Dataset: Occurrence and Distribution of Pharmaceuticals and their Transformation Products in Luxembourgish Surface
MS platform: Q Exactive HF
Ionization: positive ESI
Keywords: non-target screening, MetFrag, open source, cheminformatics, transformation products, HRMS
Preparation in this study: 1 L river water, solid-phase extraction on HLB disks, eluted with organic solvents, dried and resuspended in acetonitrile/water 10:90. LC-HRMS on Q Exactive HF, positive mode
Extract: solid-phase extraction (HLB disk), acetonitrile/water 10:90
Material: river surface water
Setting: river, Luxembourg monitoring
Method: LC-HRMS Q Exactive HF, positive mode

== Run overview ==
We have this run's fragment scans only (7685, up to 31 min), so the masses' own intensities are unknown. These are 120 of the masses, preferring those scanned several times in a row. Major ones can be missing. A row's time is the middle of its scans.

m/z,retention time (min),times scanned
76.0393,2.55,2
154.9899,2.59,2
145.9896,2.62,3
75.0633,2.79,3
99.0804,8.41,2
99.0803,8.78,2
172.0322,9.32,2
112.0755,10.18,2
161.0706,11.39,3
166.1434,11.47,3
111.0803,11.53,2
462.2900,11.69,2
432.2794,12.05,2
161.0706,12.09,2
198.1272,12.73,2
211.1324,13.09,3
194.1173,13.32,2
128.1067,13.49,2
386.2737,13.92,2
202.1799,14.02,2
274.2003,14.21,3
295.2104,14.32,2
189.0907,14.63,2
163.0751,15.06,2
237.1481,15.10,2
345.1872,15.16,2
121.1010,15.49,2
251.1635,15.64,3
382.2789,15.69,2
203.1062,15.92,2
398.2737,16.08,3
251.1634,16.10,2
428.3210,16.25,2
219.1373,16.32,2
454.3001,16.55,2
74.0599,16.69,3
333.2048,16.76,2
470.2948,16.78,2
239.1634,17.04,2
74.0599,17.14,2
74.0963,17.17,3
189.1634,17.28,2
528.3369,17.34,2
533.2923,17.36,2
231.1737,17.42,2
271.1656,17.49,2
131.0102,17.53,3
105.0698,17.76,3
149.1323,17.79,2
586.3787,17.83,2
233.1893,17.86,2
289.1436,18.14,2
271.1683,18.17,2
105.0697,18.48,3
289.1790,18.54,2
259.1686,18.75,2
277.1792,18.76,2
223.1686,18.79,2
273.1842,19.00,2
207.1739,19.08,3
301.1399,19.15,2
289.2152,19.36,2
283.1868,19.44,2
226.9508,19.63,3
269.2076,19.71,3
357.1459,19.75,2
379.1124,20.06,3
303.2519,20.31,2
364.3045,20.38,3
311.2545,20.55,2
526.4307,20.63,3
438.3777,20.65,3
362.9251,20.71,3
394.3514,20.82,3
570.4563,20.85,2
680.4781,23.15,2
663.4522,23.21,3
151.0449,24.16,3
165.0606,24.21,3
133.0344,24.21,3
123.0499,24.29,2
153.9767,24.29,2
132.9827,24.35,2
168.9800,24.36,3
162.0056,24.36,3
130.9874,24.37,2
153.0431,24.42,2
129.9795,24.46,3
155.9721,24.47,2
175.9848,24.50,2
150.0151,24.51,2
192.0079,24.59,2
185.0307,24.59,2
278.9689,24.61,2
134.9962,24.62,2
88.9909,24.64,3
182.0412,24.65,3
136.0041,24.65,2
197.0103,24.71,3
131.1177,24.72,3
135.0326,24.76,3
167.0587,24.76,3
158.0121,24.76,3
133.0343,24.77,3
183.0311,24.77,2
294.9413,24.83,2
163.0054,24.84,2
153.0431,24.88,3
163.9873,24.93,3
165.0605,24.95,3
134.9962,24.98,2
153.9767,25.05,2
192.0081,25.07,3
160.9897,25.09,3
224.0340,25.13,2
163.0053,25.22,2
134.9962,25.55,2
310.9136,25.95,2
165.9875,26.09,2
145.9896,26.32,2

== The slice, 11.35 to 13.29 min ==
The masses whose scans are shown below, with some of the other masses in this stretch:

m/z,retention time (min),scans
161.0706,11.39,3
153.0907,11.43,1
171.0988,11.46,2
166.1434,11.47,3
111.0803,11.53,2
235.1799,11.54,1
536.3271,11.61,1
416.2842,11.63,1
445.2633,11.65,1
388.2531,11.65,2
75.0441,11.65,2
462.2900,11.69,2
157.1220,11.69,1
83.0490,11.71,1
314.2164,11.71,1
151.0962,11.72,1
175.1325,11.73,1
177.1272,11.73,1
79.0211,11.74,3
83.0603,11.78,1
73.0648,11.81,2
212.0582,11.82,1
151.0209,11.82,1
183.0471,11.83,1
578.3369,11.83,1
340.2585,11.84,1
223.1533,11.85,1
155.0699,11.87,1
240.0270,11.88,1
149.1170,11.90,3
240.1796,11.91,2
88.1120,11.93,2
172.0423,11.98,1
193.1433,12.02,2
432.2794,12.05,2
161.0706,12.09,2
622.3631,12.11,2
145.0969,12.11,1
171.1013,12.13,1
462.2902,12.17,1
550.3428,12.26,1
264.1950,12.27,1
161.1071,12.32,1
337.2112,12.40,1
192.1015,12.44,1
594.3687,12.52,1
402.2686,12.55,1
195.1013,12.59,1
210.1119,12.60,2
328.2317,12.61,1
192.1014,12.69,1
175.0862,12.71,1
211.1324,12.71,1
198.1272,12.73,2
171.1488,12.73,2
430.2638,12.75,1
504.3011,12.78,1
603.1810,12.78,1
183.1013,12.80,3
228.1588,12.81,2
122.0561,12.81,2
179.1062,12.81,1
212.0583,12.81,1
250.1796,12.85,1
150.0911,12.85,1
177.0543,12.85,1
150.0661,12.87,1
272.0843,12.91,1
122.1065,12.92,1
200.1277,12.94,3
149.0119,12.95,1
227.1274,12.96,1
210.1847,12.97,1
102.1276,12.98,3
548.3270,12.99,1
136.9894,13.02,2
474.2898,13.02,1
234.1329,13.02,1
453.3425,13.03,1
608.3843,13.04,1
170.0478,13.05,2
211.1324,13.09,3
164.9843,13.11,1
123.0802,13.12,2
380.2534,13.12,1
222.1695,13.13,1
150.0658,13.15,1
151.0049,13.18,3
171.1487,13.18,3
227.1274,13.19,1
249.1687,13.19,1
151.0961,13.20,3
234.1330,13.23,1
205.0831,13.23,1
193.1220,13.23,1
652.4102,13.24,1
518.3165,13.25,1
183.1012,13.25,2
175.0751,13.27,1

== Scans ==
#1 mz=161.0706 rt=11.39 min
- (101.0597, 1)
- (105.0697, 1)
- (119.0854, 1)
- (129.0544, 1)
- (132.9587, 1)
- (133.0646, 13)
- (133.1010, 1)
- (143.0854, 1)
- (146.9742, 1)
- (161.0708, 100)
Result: C9H9N2O+; most likely C9H8N2O as [M+H]+. No structure assigned.

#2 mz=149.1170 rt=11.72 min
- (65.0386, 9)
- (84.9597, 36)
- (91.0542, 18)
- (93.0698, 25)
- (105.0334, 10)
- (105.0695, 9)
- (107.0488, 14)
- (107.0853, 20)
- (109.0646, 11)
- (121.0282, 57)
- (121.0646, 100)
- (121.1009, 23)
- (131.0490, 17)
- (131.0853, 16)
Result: Tentative composition C7H17O3+. Another ion of the same compound would help confirm this.

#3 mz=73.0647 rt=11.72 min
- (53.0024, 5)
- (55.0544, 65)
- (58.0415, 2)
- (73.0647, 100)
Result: C4H9O+; most likely C4H8O as [M+H]+. No structure assigned. Class: Organooxygen compounds.
Structure candidates for C4H8O [M+H]+, most likely first: Butanone, CCC(C)=O, p=0.47; 2-methylpropanal, CC(C)C=O, p=0.11; none of these, p=0.42
Peak formulas, by exact mass: 55.0544: C4H7+ loss of H2O; 73.0647: C4H9O+ (precursor)

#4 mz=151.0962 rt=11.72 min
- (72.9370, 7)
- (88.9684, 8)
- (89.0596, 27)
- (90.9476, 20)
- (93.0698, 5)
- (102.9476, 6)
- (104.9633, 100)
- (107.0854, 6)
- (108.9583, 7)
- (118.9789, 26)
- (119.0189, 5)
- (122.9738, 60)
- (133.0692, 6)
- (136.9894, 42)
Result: C6H15O4+; most likely C6H14O4 as [M+H]+. No structure assigned. Some main peaks are unassigned, so the spectrum may be mixed.

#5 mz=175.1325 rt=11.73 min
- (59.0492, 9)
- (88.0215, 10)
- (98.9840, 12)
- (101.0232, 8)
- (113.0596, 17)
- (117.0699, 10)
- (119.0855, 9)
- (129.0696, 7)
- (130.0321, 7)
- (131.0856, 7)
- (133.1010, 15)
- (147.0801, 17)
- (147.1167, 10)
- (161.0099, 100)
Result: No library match. No confident formula. By mass alone: 59.0492 C3H7O+.

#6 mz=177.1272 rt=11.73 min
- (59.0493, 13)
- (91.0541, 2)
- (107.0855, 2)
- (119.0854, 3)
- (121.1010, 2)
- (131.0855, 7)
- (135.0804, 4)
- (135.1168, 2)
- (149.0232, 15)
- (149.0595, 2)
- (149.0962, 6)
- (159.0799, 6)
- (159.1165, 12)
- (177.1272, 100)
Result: Composition C12H17O+; not identified further.
Peak formulas, by exact mass: 59.0493: C3H7O+; 91.0541: C7H7+ loss of C5H10O; 107.0855: C8H11+ loss of C4H6O; 119.0854: C9H11+ loss of C3H6O; 121.1010: C9H13+ loss of C3H4O; 131.0855: C10H11+ loss of C2H6O; 135.0804: C9H11O+ loss of C3H6; 135.1168: C10H15+ loss of C2H2O; 149.0962: C10H13O+ loss of C2H4; 159.1165: C12H15+ loss of H2O; 177.1272: C12H17O+ (precursor)

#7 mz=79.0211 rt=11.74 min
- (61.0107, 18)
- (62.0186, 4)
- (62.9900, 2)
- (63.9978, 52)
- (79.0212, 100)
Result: Dimethyl sulfoxide, C[S+](C)[O-]; C2H6OS, [M+H]+. No standard was run.
Structure candidates for C2H6OS [M+H]+, most likely first: Dimethyl sulfoxide, C[S+](C)[O-], p=0.90; none of these, p=0.10
Peak formulas, by exact mass: 61.0107: C2H5S+ loss of H2O; 79.0212: C2H7OS+ (precursor)

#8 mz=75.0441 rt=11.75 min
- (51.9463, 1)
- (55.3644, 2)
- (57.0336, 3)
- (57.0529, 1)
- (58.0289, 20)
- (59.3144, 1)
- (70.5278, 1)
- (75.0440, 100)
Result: C3H7O2+; most likely C3H6O2 as [M+H]+. No structure assigned.

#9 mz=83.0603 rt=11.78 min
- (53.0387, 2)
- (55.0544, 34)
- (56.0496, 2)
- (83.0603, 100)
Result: C4H7N2+; most likely C4H6N2 as [M+H]+. No structure assigned.

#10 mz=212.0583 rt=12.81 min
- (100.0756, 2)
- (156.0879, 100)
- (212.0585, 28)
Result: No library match. No confident formula.

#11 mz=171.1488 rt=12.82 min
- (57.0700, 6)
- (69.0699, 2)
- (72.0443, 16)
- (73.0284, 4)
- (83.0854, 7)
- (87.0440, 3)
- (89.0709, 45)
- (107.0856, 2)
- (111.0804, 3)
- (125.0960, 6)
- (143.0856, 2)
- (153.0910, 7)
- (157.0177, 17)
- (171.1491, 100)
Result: Tentatively 3-Cyclohexyl-1,1-dimethylurea, CN(C)C(=O)NC1CCCCC1 or a related isomer (C9H18N2O, [M+H]+).
Structure candidates for C9H18N2O [M+H]+, most likely first: 3-Cyclohexyl-1,1-dimethylurea, CN(C)C(=O)NC1CCCCC1, p=0.29; none of these, p=0.71
Peak formulas, by exact mass: 57.0700: C4H9+; 69.0699: C5H9+; 72.0443: C3H6NO+ loss of C6H13N; 83.0854: C6H11+ loss of C3H8N2O; 89.0709: C3H9N2O+ loss of C6H10; 107.0856: C8H11+; 111.0804: C7H11O+ loss of C2H8N2; 125.0960: C8H13O+ loss of CH6N2; 171.1491: C9H19N2O+ (precursor)

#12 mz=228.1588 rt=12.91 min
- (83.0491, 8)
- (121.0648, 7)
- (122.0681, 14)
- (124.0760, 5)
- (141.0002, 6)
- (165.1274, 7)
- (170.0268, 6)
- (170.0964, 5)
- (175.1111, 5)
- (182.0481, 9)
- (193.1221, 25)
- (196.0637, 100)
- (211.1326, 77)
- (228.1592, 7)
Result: Composition C12H22NO3+; not identified further.

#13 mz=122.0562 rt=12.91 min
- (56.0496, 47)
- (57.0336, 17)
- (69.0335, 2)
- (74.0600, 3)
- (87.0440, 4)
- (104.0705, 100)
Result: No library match. No confident formula. By mass alone: 57.0336 C3H5O+, 56.0496 C3H6N+.

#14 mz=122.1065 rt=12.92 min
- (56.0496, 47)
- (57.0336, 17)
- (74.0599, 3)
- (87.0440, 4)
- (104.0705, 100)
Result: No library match. No confident formula.

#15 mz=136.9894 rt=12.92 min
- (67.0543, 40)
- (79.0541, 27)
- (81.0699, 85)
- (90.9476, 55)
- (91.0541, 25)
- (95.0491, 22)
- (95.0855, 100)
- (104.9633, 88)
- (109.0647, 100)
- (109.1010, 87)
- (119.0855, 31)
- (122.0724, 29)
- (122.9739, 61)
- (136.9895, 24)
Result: Probably not a sample metabolite as such: iron adduct ion, FeC2H9O3+. This scan alone may not settle the call.

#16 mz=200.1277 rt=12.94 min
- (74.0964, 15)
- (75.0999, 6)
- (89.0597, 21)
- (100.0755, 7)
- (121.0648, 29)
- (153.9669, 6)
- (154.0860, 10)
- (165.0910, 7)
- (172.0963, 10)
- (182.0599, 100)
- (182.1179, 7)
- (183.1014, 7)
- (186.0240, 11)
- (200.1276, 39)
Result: Tentative composition C10H18NO3+.

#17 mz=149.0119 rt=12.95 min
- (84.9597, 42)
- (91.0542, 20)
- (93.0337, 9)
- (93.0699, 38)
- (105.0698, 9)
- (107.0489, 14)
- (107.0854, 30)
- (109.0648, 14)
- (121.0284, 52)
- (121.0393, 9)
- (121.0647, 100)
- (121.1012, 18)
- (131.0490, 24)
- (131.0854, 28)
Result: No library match. No confident formula.

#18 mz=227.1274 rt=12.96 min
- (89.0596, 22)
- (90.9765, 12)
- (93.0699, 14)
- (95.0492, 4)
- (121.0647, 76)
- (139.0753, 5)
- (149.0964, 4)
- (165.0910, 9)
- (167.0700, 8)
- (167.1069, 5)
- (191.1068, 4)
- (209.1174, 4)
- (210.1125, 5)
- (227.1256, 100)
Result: C12H19O4+; most likely C12H18O4 as [M+H]+. No structure assigned.
Structure candidates for C12H18O4 [M+H]+, most likely first: 2-[2-(2-phenoxyethoxy)ethoxy]ethanol, OCCOCCOCCOc1ccccc1, p=0.41; none of these, p=0.59
Peak formulas, by exact mass: 89.0596: C4H9O2+; 93.0699: C7H9+; 95.0492: C6H7O+; 121.0647: C8H9O+; 139.0753: C8H11O2+ loss of C4H8O2; 149.0964: C10H13O+ loss of C2H6O3; 165.0910: C10H13O2+ loss of C2H6O2; 167.0700: C9H11O3+ loss of C3H8O; 167.1069: C10H15O2+ loss of C2H4O2; 191.1068: C12H15O2+ loss of 2 H2O; 209.1174: C12H17O3+ loss of H2O; 227.1256: C12H19O4+ (precursor)

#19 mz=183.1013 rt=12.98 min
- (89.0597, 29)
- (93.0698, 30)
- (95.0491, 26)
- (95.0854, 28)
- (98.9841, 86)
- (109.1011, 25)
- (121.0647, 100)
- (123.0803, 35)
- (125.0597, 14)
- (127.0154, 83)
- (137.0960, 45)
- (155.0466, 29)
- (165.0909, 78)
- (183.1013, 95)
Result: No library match. No confident formula. Losses from the precursor: H2O to 165.0909, CH2O2 to 137.0960, C2H4O2 to 123.0803, C2H2O3 to 109.1011. By mass alone: 109.1011 C8H13+, 95.0854 C7H11+, 93.0698 C7H9+, 89.0597 C4H9O2+.

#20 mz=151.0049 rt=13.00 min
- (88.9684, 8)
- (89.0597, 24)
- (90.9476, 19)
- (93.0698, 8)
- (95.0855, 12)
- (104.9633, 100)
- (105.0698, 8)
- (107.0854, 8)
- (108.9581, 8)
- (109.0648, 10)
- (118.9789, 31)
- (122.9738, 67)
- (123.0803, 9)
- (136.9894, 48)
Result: Likely inorganic or metal-containing ion.

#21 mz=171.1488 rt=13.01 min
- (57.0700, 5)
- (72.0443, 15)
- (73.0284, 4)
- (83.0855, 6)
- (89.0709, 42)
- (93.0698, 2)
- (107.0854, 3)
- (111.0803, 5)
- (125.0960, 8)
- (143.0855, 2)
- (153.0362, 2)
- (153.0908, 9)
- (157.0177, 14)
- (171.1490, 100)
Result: Tentatively 3-Cyclohexyl-1,1-dimethylurea, CN(C)C(=O)NC1CCCCC1 or a related isomer (C9H18N2O, [M+H]+).
Structure candidates for C9H18N2O [M+H]+, most likely first: 3-Cyclohexyl-1,1-dimethylurea, CN(C)C(=O)NC1CCCCC1, p=0.29; none of these, p=0.71
Peak formulas, by exact mass: 57.0700: C4H9+; 72.0443: C3H6NO+ loss of C6H13N; 83.0855: C6H11+ loss of C3H8N2O; 89.0709: C3H9N2O+ loss of C6H10; 93.0698: C7H9+; 107.0854: C8H11+; 111.0803: C7H11O+ loss of C2H8N2; 125.0960: C8H13O+ loss of CH6N2; 171.1490: C9H19N2O+ (precursor)

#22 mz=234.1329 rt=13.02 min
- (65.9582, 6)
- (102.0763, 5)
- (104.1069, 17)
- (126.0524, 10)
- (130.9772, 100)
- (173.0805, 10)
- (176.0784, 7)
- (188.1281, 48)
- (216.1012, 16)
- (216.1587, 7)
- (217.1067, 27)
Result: Tentative composition C10H20NO5+. This scan alone may not settle the call.

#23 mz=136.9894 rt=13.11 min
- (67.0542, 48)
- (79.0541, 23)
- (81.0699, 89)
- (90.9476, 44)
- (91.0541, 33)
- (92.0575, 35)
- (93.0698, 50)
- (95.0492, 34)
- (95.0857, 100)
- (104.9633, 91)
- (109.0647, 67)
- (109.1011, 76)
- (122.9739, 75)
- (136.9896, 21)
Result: Probably not a sample metabolite as such: iron adduct ion, FeC2H9O3+. This scan alone may not settle the call.

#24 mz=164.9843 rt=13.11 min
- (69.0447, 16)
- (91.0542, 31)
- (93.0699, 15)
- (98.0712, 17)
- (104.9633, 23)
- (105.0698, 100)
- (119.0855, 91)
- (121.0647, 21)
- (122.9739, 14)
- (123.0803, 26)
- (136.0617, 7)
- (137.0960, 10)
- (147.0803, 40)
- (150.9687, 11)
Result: Probably not a sample metabolite as such: iron adduct ion, FeC3H9O4+. This scan alone may not settle the call.

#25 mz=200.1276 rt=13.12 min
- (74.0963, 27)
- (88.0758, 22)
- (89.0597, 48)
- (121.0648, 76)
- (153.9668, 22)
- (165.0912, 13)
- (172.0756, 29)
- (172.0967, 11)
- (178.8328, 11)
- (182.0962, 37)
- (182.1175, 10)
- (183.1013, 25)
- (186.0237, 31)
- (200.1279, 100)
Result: C10H18NO3+; most likely C10H17NO3 as [M+H]+. No structure assigned.
Peak formulas, by exact mass: 74.0963: C4H12N+; 88.0758: C4H10NO+; 89.0597: C4H9O2+; 121.0648: C8H9O+; 165.0912: C10H13O2+ loss of H2O + NH3; 172.0967: C8H14NO3+ loss of C2H4; 182.1175: C10H16NO2+ loss of H2O; 183.1013: C10H15O3+ loss of NH3; 200.1279: C10H18NO3+ (precursor)

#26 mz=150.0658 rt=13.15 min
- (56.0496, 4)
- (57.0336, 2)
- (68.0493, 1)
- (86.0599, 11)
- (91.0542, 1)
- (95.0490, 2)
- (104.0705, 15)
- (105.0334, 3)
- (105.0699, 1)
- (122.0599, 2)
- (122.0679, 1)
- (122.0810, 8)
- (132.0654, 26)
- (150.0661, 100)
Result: Tentative composition C7H8N3O+.

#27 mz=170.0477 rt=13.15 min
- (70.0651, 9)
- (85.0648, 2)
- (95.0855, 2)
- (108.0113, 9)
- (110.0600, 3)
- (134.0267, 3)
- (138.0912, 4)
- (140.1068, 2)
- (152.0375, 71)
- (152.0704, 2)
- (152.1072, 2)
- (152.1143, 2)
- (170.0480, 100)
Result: Tentatively 2-(2-hydroxyethylamino)ethanesulfonic acid, O=S(=O)(O)CCNCCO (C4H11NO4S, [M+H]+). Class: Organic sulfonic acids and derivatives. This scan alone may not settle the call.
Structure candidates for C4H11NO4S [M+H]+, most likely first: 2-(2-hydroxyethylamino)ethanesulfonic acid, O=S(=O)(O)CCNCCO, p=0.70; none of these, p=0.30
Peak formulas, by exact mass: 70.0651: C4H8N+; 108.0113: C2H6NO2S+ loss of C2H6O2; 134.0267: C4H8NO2S+ loss of 2 H2O; 152.0375: C4H10NO3S+ loss of H2O; 170.0480: C4H12NO4S+ (precursor)

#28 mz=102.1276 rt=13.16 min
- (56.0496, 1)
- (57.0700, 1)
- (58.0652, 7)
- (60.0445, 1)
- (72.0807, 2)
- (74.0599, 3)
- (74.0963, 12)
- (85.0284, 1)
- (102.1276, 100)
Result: [M+H]+ of C6H15N, probably Triethylamine, CCN(CC)CC.
Structure candidates for C6H15N [M+H]+, most likely first: Triethylamine, CCN(CC)CC, p=0.76; none of these, p=0.24
Peak formulas, by exact mass: 57.0700: C4H9+ loss of C2H7N; 58.0652: C3H8N+ loss of C3H8; 72.0807: C4H10N+ loss of C2H6; 74.0963: C4H12N+ loss of C2H4; 102.1276: C6H16N+ (precursor)

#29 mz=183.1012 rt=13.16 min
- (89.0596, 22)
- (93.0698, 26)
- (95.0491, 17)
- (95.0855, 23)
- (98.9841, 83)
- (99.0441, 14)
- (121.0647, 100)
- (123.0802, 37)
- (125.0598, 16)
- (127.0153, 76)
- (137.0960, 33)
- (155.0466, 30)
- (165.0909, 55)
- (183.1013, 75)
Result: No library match. No confident formula. Losses from the precursor: H2O to 165.0909, CH2O2 to 137.0960, C2H4O2 to 123.0802. By mass alone: 95.0855 C7H11+, 93.0698 C7H9+, 89.0596 C4H9O2+.

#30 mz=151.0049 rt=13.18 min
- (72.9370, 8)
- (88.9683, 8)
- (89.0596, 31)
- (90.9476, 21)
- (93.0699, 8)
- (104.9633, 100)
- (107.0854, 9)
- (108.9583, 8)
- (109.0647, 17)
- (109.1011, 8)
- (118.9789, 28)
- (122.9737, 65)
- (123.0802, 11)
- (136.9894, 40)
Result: Likely inorganic or metal-containing ion.

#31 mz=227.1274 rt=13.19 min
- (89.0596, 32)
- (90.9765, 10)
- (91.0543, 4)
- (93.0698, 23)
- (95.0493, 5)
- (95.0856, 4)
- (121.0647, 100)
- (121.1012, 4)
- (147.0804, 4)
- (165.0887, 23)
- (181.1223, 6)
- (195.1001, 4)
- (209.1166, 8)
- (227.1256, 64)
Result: C12H19O4+; most likely C12H18O4 as [M+H]+. No structure assigned.
Structure candidates for C12H18O4 [M+H]+, most likely first: 2-[2-(2-phenoxyethoxy)ethoxy]ethanol, OCCOCCOCCOc1ccccc1, p=0.42; none of these, p=0.58
Peak formulas, by exact mass: 89.0596: C4H9O2+; 91.0543: C7H7+; 93.0698: C7H9+; 95.0493: C6H7O+; 95.0856: C7H11+; 121.0647: C8H9O+; 121.1012: C9H13+; 181.1223: C11H17O2+ loss of CH2O2; 209.1166: C12H17O3+ loss of H2O; 227.1256: C12H19O4+ (precursor)

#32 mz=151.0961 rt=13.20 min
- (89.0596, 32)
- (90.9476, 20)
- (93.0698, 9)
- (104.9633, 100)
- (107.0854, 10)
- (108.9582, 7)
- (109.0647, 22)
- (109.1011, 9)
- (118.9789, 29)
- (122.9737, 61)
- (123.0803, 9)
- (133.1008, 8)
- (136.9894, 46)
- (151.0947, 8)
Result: C6H15O4+; most likely C6H14O4 as [M+H]+. No structure assigned. Some main peaks are unassigned, so the spectrum may be mixed.

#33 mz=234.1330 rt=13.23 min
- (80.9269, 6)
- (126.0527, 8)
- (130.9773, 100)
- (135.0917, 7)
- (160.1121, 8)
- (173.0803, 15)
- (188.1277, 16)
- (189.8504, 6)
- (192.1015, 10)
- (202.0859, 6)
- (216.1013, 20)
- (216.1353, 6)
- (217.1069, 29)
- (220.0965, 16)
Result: Tentative composition C10H20NO5+. This scan alone may not settle the call.

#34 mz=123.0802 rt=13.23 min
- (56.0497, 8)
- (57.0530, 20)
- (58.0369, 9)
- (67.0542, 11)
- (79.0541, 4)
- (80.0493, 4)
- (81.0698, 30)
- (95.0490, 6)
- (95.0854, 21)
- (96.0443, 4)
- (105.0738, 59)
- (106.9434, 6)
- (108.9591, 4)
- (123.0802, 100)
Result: C8H11O+; most likely C8H10O as [M+H]+. No structure assigned.

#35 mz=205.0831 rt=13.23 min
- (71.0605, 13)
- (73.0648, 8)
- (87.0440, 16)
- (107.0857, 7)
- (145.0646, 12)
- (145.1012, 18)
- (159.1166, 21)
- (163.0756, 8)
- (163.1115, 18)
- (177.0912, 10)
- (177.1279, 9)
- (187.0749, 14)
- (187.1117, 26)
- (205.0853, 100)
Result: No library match. No confident formula. By mass alone: 107.0857 C8H11+, 87.0440 C4H7O2+, 71.0605 C3H7N2+.

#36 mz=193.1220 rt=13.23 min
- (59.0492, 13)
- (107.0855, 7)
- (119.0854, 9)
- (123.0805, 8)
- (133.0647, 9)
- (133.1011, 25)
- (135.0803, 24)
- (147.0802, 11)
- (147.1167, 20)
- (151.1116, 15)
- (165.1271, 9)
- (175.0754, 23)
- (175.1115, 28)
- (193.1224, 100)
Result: Composition C12H17O2+; not identified further. This scan alone may not settle the call.
Peak formulas, by exact mass: 59.0492: C3H7O+; 107.0855: C8H11+ loss of C4H6O2; 119.0854: C9H11+ loss of C3H6O2; 123.0805: C8H11O+ loss of C4H6O; 133.0647: C9H9O+ loss of C3H8O; 133.1011: C10H13+ loss of C2H4O2; 135.0803: C9H11O+ loss of C3H6O; 147.0802: C10H11O+ loss of C2H6O; 147.1167: C11H15+ loss of CH2O2; 151.1116: C10H15O+ loss of C2H2O; 165.1271: C11H17O+ loss of CO; 175.1115: C12H15O+ loss of H2O; 193.1224: C12H17O2+ (precursor)

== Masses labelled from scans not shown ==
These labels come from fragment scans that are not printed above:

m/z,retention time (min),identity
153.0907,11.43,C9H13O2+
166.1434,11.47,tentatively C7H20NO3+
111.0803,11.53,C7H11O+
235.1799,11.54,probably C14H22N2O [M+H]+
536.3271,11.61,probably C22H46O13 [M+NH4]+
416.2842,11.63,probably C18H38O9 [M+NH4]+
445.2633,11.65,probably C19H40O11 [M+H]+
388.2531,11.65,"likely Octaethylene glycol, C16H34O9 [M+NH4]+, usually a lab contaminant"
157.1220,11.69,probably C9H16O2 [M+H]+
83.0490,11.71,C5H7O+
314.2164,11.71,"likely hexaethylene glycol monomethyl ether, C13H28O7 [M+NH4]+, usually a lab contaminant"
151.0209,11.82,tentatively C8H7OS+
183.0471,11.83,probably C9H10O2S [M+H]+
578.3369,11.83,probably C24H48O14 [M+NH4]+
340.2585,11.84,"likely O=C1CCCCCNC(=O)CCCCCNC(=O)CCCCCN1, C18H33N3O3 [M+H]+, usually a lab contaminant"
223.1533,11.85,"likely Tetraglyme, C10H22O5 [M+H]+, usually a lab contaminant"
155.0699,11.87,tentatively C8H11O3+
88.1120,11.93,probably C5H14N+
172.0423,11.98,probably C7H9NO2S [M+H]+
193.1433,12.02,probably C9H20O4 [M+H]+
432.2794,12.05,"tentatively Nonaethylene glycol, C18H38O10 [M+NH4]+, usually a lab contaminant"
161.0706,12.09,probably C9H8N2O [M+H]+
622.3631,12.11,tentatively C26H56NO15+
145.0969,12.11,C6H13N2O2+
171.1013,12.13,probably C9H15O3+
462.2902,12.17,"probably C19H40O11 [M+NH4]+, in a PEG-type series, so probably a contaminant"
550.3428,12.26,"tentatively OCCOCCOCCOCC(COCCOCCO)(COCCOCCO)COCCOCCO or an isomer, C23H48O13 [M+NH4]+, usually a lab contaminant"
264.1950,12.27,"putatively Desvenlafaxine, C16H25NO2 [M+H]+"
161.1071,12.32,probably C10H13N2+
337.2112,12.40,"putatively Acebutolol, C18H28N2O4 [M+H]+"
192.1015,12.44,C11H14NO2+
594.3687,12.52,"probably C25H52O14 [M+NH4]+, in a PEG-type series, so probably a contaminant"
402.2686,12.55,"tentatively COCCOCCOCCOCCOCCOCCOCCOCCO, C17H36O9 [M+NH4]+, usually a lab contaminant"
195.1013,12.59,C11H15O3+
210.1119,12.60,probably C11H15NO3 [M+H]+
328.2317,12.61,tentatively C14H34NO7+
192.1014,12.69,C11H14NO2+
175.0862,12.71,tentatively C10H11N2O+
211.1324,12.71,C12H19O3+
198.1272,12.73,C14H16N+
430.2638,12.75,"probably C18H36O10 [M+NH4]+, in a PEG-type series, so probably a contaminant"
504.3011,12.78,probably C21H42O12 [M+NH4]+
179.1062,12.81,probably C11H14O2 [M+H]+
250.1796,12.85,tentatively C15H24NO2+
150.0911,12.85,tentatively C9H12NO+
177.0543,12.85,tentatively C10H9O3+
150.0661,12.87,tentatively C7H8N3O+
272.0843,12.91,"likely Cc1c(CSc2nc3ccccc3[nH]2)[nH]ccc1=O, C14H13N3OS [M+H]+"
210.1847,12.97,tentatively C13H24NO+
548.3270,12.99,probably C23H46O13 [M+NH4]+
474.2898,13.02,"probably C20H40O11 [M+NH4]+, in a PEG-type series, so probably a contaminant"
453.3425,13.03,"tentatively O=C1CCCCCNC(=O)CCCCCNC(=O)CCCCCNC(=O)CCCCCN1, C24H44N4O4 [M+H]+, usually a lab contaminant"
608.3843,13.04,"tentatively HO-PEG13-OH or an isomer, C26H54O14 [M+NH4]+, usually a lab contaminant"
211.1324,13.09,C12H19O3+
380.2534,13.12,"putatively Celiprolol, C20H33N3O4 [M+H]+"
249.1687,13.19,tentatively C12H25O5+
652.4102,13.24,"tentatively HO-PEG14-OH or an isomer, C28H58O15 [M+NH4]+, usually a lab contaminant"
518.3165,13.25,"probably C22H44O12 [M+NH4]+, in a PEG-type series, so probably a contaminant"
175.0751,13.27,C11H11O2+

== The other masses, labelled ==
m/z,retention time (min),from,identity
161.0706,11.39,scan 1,probably C9H8N2O [M+H]+
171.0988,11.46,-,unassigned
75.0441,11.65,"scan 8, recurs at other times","probably C3H6O2 [M+H]+ (perhaps background, or a peak's tail)"
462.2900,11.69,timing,probably [M+NH4]+ of the molecule that gives 445.2633 (C19H40O11)
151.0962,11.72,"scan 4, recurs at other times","probably C6H14O4 [M+H]+ (the spectrum may be mixed) (perhaps background, or a peak's tail)"
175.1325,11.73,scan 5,unassigned
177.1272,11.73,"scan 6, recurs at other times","C12H17O+ (perhaps background, or a peak's tail)"
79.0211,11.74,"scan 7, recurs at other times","Dimethyl sulfoxide, C2H6OS [M+H]+, usually a lab contaminant (perhaps background, or a peak's tail)"
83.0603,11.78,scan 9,probably C4H6N2 [M+H]+
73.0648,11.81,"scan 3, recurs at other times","probably C4H8O [M+H]+ (perhaps background, or a peak's tail)"
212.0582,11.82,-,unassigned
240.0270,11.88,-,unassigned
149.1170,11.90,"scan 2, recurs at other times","tentatively C7H17O3+ (perhaps background, or a peak's tail)"
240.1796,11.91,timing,"probably [M+NH4]+ of the molecule that gives 223.1533 (likely Tetraglyme), usually a lab contaminant"
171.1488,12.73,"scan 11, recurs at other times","tentatively 3-Cyclohexyl-1,1-dimethylurea or an isomer, C9H18N2O [M+H]+ (perhaps background, or a peak's tail)"
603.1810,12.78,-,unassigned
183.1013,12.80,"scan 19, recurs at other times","unassigned (perhaps background, or a peak's tail)"
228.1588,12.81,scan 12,probably C12H22NO3+
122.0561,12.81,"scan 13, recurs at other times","unassigned (perhaps background, or a peak's tail)"
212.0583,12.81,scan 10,unassigned
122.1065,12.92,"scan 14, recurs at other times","unassigned (perhaps background, or a peak's tail)"
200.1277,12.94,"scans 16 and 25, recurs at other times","probably C10H17NO3 [M+H]+ (perhaps background, or a peak's tail)"
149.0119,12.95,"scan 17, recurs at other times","unassigned (perhaps background, or a peak's tail)"
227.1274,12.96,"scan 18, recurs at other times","probably C12H18O4 [M+H]+ (perhaps background, or a peak's tail)"
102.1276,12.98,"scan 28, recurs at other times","likely Triethylamine, C6H15N [M+H]+, usually a lab contaminant (perhaps background, or a peak's tail)"
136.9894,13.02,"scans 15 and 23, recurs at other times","probably an iron adduct ion (perhaps background, or a peak's tail)"
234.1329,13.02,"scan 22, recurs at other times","tentatively C10H20NO5+ (perhaps background, or a peak's tail)"
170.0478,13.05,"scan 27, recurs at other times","tentatively 2-(2-hydroxyethylamino)ethanesulfonic acid, C4H11NO4S [M+H]+ (perhaps background, or a peak's tail)"
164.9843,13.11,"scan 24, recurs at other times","probably an iron adduct ion (perhaps background, or a peak's tail)"
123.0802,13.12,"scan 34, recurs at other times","probably C8H10O [M+H]+ (perhaps background, or a peak's tail)"
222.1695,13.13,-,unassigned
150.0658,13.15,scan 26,tentatively C7H8N3O+
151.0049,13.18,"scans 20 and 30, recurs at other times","probably an inorganic or metal-containing ion (perhaps background, or a peak's tail)"
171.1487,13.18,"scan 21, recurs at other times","tentatively 3-Cyclohexyl-1,1-dimethylurea or an isomer, C9H18N2O [M+H]+ (perhaps background, or a peak's tail)"
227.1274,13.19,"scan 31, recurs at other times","probably C12H18O4 [M+H]+ (perhaps background, or a peak's tail)"
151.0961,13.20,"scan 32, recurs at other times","probably C6H14O4 [M+H]+ (the spectrum may be mixed) (perhaps background, or a peak's tail)"
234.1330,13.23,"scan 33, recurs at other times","tentatively C10H20NO5+ (perhaps background, or a peak's tail)"
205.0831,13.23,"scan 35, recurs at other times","unassigned (perhaps background, or a peak's tail)"
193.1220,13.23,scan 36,probably C12H17O2+
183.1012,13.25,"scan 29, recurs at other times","unassigned (perhaps background, or a peak's tail)"

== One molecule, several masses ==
- At 11.65 min, 2 masses probably come from one molecule, C19H40O11: 445.2633 [M+H]+ and 462.2900 [M+NH4]+.
- At 11.85 min, 2 masses probably come from one molecule, likely Tetraglyme (C10H22O5), usually a lab contaminant: 223.1533 [M+H]+ and 240.1796 [M+NH4]+.